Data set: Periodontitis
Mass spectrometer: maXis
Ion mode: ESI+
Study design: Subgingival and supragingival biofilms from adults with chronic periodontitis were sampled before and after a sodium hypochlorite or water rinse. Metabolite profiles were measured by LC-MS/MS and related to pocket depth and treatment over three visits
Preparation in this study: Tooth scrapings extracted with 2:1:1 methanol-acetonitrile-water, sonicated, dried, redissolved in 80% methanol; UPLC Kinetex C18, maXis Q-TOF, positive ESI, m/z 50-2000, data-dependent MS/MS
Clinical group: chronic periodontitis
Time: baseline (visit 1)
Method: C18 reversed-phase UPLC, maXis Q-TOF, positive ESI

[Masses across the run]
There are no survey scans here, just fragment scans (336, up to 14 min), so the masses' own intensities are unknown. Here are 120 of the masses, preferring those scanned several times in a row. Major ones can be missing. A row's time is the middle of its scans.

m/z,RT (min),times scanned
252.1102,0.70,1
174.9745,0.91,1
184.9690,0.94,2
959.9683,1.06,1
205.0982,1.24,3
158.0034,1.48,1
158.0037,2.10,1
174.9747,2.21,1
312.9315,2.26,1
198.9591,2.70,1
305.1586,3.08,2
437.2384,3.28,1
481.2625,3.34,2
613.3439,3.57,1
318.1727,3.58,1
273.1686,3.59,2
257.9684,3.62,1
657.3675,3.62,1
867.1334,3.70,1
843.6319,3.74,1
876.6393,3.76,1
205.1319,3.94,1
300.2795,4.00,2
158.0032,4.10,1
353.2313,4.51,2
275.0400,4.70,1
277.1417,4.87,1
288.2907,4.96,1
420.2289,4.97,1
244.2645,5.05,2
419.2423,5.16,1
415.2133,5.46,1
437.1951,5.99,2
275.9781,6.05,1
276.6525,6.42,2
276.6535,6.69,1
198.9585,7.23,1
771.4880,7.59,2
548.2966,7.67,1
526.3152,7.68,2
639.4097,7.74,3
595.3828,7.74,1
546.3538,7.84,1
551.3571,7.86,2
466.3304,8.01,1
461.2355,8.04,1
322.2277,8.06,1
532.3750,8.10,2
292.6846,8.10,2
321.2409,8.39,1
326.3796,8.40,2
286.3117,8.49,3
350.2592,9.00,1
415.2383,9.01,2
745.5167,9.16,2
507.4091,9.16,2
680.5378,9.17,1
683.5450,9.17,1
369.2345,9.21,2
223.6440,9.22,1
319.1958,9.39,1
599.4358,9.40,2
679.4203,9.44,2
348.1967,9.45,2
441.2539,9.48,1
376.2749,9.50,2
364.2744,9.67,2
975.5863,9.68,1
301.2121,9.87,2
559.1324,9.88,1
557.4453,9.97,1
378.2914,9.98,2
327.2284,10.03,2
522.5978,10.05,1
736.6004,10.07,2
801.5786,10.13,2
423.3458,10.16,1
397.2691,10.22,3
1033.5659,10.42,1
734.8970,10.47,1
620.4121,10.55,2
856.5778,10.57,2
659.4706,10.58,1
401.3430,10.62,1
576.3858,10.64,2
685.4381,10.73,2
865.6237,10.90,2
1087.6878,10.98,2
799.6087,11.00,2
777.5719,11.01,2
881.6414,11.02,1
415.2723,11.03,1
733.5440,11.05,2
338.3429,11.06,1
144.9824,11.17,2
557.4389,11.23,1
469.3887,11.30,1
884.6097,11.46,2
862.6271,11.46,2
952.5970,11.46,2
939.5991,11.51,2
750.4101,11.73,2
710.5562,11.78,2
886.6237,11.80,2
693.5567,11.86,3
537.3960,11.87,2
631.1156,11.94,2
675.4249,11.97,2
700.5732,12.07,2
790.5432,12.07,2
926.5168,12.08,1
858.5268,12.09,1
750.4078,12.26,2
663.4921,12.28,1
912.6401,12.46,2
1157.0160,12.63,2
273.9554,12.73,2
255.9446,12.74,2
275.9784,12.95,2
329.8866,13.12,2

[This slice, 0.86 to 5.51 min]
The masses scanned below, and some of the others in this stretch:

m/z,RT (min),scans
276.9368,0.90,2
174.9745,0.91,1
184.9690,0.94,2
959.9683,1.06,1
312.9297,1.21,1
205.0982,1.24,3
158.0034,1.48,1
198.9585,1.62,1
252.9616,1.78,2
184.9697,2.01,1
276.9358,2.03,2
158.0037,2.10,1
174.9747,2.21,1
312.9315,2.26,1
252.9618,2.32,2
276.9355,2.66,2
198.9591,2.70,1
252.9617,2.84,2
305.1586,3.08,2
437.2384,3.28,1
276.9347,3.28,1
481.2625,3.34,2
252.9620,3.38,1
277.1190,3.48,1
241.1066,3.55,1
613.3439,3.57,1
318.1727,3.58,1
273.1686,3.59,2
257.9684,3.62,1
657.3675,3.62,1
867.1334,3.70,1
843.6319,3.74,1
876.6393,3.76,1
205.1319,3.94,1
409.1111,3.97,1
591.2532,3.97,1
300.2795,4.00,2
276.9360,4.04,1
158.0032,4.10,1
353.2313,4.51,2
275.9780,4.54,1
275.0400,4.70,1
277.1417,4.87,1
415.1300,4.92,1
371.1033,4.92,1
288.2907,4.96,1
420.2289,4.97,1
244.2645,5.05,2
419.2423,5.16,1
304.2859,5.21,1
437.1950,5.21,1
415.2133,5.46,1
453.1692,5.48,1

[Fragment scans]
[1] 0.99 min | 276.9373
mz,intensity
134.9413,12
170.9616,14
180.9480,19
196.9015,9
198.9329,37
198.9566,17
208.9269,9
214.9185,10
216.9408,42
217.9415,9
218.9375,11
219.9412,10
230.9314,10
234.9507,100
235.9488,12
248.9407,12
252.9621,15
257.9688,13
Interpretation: Reads as inorganic or metal-containing ion. A better scan would help confirm this.

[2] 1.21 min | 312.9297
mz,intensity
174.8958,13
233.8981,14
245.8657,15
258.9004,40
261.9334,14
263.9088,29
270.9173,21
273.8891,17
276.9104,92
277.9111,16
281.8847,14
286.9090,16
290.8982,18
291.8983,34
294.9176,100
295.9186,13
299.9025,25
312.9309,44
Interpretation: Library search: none. Formula: undetermined. Precursor loses H2O to 294.9176, 2 H2O to 276.9104, C2H2O to 270.9173, 3 H2O to 258.9004.

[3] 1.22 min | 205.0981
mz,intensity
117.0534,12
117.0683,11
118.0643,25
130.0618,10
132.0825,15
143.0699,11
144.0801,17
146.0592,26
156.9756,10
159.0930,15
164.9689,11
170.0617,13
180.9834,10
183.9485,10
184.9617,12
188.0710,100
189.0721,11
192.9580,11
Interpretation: Composition C11H13N2O2+; not identified further. Class: Carboxylic acids and derivatives.
Peak assignments:
188.0710 C11H10NO2+ loss of NH3
170.0617 C11H8NO+ loss of H2O + NH3
159.0930 C10H11N2+ loss of CH2O2
146.0592 C9H8NO+ loss of C2H5NO
144.0801 C10H10N+ loss of CH3NO2
132.0825 C9H10N+ loss of C2H3NO2
118.0643 C8H8N+ loss of C3H5NO2
117.0683 C9H9+ loss of C2H4N2O2
Possible structures for C11H12N2O2 [M+H]+ (probability):
Tryptophan, NC(Cc1c[nH]c2ccccc12)C(=O)O 0.26
none of these 0.74

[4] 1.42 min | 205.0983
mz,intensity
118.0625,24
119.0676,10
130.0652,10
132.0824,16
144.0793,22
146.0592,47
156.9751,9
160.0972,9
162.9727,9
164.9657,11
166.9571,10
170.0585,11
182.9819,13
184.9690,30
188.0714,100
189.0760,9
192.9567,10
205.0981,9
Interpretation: Ion C11H13N2O2+, likely [M+H]+ of C11H12N2O2; structure open. Class: Indoles and derivatives.
Peak assignments:
205.0981 precursor
188.0714 C11H10NO2+ loss of NH3
170.0585 C11H8NO+ loss of H2O + NH3
146.0592 C9H8NO+ loss of C2H5NO
144.0793 C10H10N+ loss of CH3NO2
132.0824 C9H10N+ loss of C2H3NO2
130.0652 C9H8N+ loss of C2H5NO2
Possible structures for C11H12N2O2 [M+H]+ (probability):
Tryptophan, NC(Cc1c[nH]c2ccccc12)C(=O)O 0.18
2-(1H-indol-3-ylmethylamino)acetic acid, O=C(O)CNCc1c[nH]c2ccccc12 0.07
none of these 0.75

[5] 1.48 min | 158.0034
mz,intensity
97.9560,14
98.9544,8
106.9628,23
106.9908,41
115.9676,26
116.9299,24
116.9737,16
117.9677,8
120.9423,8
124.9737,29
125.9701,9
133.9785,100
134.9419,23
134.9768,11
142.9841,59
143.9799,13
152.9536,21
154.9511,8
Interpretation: Reads as inorganic or metal-containing ion.

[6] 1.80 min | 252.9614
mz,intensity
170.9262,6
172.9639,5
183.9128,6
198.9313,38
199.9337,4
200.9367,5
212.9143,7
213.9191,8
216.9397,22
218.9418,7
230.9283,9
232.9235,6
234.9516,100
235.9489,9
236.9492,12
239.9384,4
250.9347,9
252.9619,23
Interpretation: Reads as inorganic or metal-containing ion.

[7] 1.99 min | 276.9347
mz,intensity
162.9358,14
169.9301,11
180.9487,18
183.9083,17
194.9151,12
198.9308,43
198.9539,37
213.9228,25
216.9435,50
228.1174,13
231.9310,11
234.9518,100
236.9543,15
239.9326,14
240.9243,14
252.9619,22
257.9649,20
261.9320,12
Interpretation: Reads as inorganic or metal-containing ion. A better scan would help confirm this.

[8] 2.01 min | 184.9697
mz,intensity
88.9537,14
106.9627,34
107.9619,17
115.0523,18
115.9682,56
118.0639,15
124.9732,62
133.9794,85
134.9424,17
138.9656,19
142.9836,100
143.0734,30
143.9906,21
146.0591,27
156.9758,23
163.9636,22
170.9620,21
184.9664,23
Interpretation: Reads as inorganic or metal-containing ion.

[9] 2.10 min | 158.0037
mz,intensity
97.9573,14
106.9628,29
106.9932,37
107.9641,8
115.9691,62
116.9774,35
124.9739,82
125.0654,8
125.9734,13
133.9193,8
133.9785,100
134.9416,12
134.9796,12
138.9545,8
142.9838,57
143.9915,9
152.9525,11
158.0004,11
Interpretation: Reads as inorganic or metal-containing ion.

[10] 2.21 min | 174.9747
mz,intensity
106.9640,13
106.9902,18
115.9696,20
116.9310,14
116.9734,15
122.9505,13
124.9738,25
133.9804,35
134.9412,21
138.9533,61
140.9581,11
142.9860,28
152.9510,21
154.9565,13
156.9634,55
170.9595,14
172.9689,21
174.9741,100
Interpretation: Reads as inorganic or metal-containing ion. A better scan would help confirm this.

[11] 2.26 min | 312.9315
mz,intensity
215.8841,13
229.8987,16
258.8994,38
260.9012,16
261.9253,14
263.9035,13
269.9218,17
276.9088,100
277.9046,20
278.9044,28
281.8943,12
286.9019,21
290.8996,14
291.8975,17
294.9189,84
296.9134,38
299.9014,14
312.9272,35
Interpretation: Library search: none. Formula: undetermined. Precursor loses 2 H2O to 276.9088, 3 H2O to 258.8994.

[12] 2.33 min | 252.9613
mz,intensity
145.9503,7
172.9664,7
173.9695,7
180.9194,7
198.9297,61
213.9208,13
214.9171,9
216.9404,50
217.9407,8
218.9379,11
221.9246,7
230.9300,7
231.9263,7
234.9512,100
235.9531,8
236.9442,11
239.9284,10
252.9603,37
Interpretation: Reads as inorganic or metal-containing ion. A better scan would help confirm this.

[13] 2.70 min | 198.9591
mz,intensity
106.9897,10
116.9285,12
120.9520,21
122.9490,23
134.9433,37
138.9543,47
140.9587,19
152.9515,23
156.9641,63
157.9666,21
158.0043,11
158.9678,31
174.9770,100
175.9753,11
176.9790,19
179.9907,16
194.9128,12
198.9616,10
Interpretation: Reads as inorganic or metal-containing ion. A better scan would help confirm this.

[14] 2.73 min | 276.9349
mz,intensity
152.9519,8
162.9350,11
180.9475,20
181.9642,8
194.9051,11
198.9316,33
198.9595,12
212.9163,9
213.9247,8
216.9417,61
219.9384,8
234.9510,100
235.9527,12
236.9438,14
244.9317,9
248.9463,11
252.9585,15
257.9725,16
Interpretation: Reads as inorganic or metal-containing ion. A better scan would help confirm this.

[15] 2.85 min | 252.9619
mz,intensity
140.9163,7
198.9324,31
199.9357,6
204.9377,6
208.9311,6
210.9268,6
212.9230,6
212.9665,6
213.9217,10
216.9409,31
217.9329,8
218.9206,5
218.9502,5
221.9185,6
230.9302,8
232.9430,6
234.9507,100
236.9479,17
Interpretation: Reads as inorganic or metal-containing ion. A better scan would help confirm this.

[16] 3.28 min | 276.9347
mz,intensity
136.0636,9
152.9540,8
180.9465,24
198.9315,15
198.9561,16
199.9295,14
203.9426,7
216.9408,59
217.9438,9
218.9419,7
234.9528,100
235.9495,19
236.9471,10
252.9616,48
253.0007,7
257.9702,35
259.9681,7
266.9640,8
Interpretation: Reads as inorganic or metal-containing ion.

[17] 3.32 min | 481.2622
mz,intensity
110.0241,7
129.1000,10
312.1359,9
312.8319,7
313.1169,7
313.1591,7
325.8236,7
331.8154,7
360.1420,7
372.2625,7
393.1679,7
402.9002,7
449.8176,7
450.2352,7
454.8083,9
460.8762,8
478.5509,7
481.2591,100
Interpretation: Best ion formula, uncertain: C20H42NaO11+. Another ion of the same compound would help confirm this.

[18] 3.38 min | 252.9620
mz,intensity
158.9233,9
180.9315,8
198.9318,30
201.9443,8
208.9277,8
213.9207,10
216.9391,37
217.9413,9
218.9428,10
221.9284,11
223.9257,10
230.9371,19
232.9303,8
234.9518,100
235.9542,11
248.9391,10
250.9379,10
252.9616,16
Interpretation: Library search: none. Formula: undetermined. Precursor loses H2O to 234.9518, 3 H2O to 198.9318.

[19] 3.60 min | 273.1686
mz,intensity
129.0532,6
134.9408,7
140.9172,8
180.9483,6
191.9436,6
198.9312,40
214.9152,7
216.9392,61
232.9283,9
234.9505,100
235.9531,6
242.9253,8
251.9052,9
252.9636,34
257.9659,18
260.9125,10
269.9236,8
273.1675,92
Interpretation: Reads as inorganic or metal-containing ion. A better scan would help confirm this.

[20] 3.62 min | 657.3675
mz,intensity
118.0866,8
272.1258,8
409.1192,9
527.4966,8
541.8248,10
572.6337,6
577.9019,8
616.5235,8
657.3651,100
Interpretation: Best ion formula, uncertain: C28H58NaO15+. Another ion of the same compound would help confirm this.

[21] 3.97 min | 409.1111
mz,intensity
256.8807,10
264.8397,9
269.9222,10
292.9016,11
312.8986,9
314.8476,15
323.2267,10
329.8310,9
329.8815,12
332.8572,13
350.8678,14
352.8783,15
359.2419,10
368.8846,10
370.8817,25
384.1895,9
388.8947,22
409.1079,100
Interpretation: Composition C22H18N4NaOS+; not identified further. Another ion of the same compound would help confirm this. Some main peaks are unassigned, so the spectrum may be mixed.

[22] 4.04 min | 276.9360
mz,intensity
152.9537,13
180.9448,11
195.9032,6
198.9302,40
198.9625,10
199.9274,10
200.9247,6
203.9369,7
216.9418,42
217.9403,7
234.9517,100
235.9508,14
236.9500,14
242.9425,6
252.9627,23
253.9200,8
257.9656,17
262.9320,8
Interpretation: Reads as inorganic or metal-containing ion.

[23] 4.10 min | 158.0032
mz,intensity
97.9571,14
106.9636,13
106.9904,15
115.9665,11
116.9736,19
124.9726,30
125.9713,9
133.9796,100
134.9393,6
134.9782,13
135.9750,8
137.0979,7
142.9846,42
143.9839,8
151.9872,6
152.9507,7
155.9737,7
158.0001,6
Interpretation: Reads as inorganic or metal-containing ion.

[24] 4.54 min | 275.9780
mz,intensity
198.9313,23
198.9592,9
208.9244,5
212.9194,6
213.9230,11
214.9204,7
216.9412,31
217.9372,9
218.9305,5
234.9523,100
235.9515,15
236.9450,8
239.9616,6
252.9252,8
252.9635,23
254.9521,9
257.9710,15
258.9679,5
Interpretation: Reads as inorganic or metal-containing ion.

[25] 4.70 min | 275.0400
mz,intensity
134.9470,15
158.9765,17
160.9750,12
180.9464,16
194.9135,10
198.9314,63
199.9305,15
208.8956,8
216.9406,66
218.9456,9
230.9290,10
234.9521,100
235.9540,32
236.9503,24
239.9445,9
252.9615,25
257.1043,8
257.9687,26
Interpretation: Reads as inorganic or metal-containing ion.

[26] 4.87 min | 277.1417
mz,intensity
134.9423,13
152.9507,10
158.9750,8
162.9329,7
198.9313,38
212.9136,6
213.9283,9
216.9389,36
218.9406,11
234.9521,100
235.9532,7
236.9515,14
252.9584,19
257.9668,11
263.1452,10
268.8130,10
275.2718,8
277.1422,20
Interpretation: Reads as inorganic or metal-containing ion. A better scan would help confirm this.

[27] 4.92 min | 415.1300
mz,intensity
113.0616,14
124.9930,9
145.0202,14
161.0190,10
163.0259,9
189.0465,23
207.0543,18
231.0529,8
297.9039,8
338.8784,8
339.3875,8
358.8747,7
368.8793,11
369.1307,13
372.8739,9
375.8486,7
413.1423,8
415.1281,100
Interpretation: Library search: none. Formula: undetermined.

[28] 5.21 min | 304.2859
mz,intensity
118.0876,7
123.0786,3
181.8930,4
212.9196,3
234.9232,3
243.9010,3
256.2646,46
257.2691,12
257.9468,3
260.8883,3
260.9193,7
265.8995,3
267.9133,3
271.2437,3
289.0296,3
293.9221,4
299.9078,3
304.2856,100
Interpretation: Best ion formula, uncertain: C17H38NO3+.
Peak assignments:
304.2856 precursor
256.2646 C16H34NO+ loss of CH4O2
118.0876 C5H12NO2+ loss of C12H26O

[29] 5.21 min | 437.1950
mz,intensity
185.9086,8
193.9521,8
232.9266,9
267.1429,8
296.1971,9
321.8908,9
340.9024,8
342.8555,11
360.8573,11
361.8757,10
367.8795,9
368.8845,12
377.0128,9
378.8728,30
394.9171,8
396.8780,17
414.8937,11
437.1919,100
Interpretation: Best ion formula, uncertain: C24H30NaO6+. Another ion of the same compound would help confirm this.

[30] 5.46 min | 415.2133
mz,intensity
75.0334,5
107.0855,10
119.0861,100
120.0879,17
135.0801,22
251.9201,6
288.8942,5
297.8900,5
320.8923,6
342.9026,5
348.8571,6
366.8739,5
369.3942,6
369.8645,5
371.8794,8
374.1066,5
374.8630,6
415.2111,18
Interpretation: Ion C24H31O6+, likely [M+H]+ of C24H30O6; structure open.
Peak assignments:
415.2111 precursor
135.0801 C9H11O+
119.0861 C9H11+
107.0855 C8H11+

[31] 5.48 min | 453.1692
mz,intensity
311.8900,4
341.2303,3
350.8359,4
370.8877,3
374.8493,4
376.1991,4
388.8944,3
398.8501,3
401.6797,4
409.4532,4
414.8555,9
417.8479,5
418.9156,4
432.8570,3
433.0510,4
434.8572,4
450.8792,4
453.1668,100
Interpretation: Comes out with scan 30, and together they fit one molecule, C24H30O6, as [M+H]+ there and [M+K]+ here. The ion is then C24H30KO6+.

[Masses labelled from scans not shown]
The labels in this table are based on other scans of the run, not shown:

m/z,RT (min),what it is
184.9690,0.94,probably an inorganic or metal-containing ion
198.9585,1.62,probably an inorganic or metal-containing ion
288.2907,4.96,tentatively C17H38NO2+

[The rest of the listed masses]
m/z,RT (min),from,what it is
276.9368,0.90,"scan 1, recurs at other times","probably an inorganic or metal-containing ion (perhaps background, or a peak's tail)"
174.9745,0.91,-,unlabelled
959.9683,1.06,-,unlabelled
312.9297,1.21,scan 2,unlabelled
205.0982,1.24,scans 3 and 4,probably C11H12N2O2 [M+H]+
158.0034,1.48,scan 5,probably an inorganic or metal-containing ion
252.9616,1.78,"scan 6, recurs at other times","probably an inorganic or metal-containing ion (perhaps background, or a peak's tail)"
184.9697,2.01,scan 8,probably an inorganic or metal-containing ion
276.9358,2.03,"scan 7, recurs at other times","probably an inorganic or metal-containing ion (perhaps background, or a peak's tail)"
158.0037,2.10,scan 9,probably an inorganic or metal-containing ion
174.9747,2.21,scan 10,probably an inorganic or metal-containing ion
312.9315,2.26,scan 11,unlabelled
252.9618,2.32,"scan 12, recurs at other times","probably an inorganic or metal-containing ion (perhaps background, or a peak's tail)"
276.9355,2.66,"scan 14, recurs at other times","probably an inorganic or metal-containing ion (perhaps background, or a peak's tail)"
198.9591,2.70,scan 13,probably an inorganic or metal-containing ion
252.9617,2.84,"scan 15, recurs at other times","probably an inorganic or metal-containing ion (perhaps background, or a peak's tail)"
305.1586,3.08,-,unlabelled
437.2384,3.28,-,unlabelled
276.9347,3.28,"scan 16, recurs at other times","probably an inorganic or metal-containing ion (perhaps background, or a peak's tail)"
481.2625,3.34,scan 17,tentatively C20H42NaO11+
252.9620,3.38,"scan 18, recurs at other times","unlabelled (perhaps background, or a peak's tail)"
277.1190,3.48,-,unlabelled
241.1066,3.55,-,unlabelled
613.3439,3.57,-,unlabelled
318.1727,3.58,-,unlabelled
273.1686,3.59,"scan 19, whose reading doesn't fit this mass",unlabelled
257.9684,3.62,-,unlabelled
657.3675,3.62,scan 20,tentatively C28H58NaO15+
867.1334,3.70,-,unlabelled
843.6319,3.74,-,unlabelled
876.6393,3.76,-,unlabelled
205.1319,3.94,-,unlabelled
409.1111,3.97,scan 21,probably C22H18N4NaOS+ (the spectrum may be mixed)
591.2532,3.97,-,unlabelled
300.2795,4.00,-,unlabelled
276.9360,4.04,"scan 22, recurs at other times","probably an inorganic or metal-containing ion (perhaps background, or a peak's tail)"
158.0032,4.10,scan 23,probably an inorganic or metal-containing ion
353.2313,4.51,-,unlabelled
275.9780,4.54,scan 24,probably an inorganic or metal-containing ion
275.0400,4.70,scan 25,probably an inorganic or metal-containing ion
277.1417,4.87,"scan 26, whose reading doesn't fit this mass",unlabelled
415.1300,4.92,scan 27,unlabelled
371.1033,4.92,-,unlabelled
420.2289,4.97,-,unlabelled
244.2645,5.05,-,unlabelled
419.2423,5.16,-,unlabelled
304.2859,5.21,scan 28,tentatively C17H38NO3+
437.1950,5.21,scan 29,tentatively C24H30NaO6+
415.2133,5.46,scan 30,probably C24H30O6 [M+H]+
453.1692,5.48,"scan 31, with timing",probably [M+K]+ of the molecule that gives 415.2133 (C24H30O6)

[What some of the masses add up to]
- At 5.46 min, 2 masses probably come from one molecule, C24H30O6: 415.2133 [M+H]+ and 453.1692 [M+K]+.